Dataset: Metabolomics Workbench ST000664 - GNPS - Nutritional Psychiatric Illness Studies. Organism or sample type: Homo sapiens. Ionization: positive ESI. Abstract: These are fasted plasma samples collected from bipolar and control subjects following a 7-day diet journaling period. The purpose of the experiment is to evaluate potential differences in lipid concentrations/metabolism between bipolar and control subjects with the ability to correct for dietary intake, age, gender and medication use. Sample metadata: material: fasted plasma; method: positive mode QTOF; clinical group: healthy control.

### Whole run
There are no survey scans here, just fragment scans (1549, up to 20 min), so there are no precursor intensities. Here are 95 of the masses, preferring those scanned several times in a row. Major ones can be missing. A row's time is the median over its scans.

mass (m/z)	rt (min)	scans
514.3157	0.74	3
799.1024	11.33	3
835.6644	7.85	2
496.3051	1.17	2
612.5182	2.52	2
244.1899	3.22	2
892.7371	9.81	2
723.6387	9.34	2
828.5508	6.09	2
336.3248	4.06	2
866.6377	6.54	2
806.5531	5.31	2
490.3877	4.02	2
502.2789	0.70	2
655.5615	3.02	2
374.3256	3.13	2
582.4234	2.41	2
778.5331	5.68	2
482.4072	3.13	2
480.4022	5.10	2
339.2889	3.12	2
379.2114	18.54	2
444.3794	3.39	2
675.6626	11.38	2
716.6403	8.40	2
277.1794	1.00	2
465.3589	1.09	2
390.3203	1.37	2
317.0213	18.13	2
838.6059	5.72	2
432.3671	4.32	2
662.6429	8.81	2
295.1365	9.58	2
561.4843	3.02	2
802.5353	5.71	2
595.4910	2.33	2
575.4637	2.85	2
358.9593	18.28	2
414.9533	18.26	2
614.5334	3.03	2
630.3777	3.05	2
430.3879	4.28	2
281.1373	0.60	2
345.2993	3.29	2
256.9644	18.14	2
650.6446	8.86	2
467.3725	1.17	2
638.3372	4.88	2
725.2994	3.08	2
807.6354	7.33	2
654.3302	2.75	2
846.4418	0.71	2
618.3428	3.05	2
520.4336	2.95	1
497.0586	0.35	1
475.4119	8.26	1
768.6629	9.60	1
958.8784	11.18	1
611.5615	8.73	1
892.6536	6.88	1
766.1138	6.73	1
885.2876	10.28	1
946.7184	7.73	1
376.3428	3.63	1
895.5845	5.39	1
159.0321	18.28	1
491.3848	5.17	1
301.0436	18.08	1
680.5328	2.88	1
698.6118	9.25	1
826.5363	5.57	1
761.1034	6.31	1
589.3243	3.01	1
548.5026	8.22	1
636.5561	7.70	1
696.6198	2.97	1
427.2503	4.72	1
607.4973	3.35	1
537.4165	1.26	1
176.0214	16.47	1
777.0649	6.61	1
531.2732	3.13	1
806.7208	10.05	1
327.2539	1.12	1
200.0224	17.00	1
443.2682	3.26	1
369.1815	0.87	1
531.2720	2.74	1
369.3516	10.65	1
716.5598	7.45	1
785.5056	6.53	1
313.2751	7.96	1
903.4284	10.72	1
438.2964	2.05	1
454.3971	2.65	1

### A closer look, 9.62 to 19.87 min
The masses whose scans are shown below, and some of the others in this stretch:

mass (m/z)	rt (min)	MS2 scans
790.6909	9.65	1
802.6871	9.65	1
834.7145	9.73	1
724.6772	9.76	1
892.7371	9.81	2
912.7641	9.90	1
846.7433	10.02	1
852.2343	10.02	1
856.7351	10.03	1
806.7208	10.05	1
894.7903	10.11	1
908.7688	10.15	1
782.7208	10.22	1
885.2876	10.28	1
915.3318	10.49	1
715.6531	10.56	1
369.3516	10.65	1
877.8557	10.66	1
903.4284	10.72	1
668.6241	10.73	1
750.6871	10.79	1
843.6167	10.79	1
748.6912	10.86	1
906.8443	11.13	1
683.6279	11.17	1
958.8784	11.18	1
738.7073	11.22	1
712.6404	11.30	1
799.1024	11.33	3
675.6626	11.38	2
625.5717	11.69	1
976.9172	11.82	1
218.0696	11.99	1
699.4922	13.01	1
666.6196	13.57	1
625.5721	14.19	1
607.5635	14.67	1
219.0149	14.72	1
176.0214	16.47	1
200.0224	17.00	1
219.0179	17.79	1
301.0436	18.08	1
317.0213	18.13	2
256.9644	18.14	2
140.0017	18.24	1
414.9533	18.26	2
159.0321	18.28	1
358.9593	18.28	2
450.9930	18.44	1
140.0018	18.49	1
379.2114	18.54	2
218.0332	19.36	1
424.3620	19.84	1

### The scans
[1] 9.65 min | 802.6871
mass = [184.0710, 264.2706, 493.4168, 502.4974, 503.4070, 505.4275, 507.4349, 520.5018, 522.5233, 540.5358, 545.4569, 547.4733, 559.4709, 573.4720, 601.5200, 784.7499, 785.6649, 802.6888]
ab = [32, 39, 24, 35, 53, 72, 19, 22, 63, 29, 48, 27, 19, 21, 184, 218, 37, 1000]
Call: Best ion formula, uncertain: C50H92NO6+. Estimated probability 0.82.
Peak assignments:
- 802.6888 C50H92NO6+ precursor
- 785.6649 C50H89O6+
- 601.5200 C39H69O4+
- 559.4709 C36H63O4+
- 547.4733 C35H63O4+
- 545.4569 C35H61O4+
- 540.5358 C34H70NO3+
- 522.5233 C34H68NO2+
- 520.5018 C38H64+•
- 505.4275 C32H57O4+
- 502.4974 C34H64NO+
- 493.4168 C30H55NO4+•
- 264.2706 C18H34N+

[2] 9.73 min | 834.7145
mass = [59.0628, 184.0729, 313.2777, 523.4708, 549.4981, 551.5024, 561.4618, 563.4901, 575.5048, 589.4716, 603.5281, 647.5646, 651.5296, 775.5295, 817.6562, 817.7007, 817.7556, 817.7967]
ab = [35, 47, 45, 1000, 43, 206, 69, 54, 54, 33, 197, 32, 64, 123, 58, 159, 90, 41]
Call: Ion C51H96NO7+, likely [M+NH4]+ of C51H92O7; structure open. Estimated probability 0.79.
Peak assignments:
- 575.5048 C37H67O4+
- 563.4901 C32H67O7+
- 551.5024 C35H67O4+
- 523.4708 C33H63O4+

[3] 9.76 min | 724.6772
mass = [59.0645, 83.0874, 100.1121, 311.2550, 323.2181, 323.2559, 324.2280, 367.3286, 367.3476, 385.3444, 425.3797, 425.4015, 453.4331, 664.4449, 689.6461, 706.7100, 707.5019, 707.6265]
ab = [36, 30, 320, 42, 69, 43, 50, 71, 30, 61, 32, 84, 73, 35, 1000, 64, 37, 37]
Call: Best ion formula, uncertain: C45H90NO5+. Estimated probability 0.76.
Peak assignments:
- 689.6461 C45H85O4+
- 453.4331 C29H57O3+
- 425.4015 C27H53O3+

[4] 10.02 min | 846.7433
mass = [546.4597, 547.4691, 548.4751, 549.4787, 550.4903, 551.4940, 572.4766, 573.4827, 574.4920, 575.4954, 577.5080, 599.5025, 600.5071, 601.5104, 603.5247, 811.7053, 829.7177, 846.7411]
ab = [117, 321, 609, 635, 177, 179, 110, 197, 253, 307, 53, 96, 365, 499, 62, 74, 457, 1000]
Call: The ion is C53H98NO6+. What was isolated is the M+2 isotope of that ion. Estimated probability 0.90.

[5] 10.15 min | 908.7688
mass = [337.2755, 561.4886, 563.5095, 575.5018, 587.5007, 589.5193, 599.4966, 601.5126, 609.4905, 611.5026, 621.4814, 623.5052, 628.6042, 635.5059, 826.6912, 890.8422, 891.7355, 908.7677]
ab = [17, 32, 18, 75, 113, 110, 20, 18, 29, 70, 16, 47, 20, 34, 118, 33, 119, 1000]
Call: The ion is C58H102NO6+. Estimated probability 0.97.
Peak assignments:
- 908.7677 C58H102NO6+ precursor
- 826.6912 C52H92NO6+
- 635.5059 C42H67O4+
- 628.6042 C42H78NO2+
- 623.5052 C41H67O4+
- 611.5026 C40H67O4+
- 609.4905 C40H65O4+
- 589.5193 C38H69O4+
- 575.5018 C37H67O4+
- 563.5095 C39H65NO+•
- 561.4886 C36H65O4+
- 337.2755 C21H37O3+

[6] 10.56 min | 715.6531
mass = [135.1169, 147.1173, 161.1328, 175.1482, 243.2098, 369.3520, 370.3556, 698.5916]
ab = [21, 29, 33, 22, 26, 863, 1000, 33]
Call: Ranked ion formulas (unconfirmed): C42H87N2O6+ 0.26.

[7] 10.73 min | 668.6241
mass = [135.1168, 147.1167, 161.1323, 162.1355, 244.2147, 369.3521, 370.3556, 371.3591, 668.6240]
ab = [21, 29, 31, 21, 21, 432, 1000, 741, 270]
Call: Best ion formula, uncertain: C45H80NO2+. What was isolated is the M+2 isotope of that ion.

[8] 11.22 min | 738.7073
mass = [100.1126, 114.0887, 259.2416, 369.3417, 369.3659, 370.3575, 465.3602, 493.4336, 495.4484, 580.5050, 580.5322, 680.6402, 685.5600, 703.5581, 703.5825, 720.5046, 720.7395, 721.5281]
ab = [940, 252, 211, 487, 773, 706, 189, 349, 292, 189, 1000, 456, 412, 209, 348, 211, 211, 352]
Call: By mass alone: 100.1126 C6H14N+.

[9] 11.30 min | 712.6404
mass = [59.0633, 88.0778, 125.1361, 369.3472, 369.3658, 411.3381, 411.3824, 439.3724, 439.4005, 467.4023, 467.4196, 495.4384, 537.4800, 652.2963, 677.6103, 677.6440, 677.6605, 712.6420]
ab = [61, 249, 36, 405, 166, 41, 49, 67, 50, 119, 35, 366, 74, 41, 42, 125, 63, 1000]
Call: Best ion formula, uncertain: C43H86NO6+.

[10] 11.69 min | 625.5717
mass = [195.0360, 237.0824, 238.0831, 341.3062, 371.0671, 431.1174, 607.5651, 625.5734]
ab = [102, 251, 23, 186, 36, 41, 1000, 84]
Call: Best ion formula, uncertain: C39H77O5+.
Peak assignments:
- 625.5734 C39H77O5+ precursor
- 607.5651 C39H75O4+
- 341.3062 C21H41O3+

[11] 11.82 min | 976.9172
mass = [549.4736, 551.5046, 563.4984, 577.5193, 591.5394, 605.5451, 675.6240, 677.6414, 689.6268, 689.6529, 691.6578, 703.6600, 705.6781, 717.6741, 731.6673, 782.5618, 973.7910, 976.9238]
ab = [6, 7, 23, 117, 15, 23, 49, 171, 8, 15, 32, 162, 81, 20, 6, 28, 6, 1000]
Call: The ion is C62H122NO6+. Estimated probability 1.00.
Peak assignments:
- 976.9238 C62H122NO6+ precursor
- 717.6741 C47H89O4+
- 705.6781 C46H89O4+
- 703.6600 C46H87O4+
- 691.6578 C45H87O4+
- 591.5394 C38H71O4+
- 577.5193 C37H69O4+

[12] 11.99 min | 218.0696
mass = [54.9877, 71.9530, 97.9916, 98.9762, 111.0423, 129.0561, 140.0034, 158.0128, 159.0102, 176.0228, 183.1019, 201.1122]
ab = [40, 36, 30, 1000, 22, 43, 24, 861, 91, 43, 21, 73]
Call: Likely calcium adduct ion: CaC7H16NO4+. Estimated probability 0.62.

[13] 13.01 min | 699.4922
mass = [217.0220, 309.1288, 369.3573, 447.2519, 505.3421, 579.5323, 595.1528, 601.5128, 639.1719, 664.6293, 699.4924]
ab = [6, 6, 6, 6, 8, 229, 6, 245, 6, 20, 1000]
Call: The ion is C37H73NaO8P+. A better scan would help confirm this.

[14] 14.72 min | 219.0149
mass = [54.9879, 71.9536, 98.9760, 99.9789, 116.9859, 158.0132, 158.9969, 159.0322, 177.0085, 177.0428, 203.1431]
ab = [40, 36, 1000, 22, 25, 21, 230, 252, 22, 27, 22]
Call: Likely calcium adduct ion: CaC4H9N3O5+. Estimated probability 0.62.

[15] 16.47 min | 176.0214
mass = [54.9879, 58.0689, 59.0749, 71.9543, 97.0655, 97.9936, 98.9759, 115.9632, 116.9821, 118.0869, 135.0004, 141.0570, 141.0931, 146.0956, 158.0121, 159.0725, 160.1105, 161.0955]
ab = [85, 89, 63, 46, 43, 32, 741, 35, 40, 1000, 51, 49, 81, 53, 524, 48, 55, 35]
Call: Neutral losses: H2O to 158.0121.

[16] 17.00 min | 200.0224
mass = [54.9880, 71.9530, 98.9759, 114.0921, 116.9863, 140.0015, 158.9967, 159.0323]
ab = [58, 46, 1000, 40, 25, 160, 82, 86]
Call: Likely calcium adduct ion: CaC6H10NO4+. Estimated probability 0.80.

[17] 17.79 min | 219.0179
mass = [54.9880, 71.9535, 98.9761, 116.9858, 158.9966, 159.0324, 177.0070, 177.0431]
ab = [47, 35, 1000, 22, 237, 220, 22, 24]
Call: Likely metal adduct ion. Estimated probability 0.66.

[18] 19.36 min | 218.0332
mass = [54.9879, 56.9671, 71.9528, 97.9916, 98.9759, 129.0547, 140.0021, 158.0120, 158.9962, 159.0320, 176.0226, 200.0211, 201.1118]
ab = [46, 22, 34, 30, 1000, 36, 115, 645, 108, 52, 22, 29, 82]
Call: Likely calcium adduct ion: CaC6H12NO5+. Estimated probability 0.62.

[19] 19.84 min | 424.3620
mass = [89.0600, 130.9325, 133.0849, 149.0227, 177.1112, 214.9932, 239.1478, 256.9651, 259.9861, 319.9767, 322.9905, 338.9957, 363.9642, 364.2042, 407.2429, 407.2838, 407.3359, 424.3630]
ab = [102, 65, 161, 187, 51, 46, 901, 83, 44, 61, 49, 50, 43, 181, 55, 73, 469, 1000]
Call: Best ion formula, uncertain: C22H50NO6+. This spectrum alone may not be enough to confirm it.

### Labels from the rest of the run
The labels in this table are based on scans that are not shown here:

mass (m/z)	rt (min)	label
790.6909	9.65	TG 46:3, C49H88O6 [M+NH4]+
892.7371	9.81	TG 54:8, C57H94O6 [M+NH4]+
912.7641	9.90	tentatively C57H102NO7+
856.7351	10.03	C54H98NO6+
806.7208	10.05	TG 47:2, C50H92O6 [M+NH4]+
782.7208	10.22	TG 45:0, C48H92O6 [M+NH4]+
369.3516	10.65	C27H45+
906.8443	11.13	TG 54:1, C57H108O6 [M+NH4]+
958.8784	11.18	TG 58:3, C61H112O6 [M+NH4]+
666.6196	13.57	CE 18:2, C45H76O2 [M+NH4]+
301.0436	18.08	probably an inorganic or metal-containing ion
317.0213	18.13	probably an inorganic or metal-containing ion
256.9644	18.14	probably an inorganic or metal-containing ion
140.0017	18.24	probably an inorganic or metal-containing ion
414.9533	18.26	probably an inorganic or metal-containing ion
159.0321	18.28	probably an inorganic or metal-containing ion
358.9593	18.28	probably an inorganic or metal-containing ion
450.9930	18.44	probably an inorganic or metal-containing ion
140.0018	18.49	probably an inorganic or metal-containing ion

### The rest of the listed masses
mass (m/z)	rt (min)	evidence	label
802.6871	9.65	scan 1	tentatively C50H92NO6+
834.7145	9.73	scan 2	probably C51H92O7 [M+NH4]+
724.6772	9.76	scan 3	tentatively C45H90NO5+
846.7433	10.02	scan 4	perhaps an isotope peak of C53H98NO6+
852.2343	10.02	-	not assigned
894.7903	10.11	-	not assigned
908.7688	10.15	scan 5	C58H102NO6+
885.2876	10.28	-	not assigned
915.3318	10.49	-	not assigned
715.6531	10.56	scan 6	not assigned
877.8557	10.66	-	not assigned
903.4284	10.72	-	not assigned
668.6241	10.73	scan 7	perhaps an isotope peak of C45H80NO2+
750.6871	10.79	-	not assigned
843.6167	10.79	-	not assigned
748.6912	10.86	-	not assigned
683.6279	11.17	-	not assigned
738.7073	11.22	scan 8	not assigned
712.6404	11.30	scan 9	tentatively C43H86NO6+
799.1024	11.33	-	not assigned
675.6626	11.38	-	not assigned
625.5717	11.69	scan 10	tentatively C39H77O5+
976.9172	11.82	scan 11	C62H122NO6+
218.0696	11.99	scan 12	probably a calcium adduct ion
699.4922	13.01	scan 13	probably C37H73NaO8P+
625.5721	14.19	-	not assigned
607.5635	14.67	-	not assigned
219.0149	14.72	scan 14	probably a calcium adduct ion
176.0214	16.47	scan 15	not assigned
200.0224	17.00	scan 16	probably a calcium adduct ion
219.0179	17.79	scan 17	probably a metal adduct ion
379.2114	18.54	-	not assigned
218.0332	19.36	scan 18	probably a calcium adduct ion
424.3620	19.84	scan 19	tentatively C22H50NO6+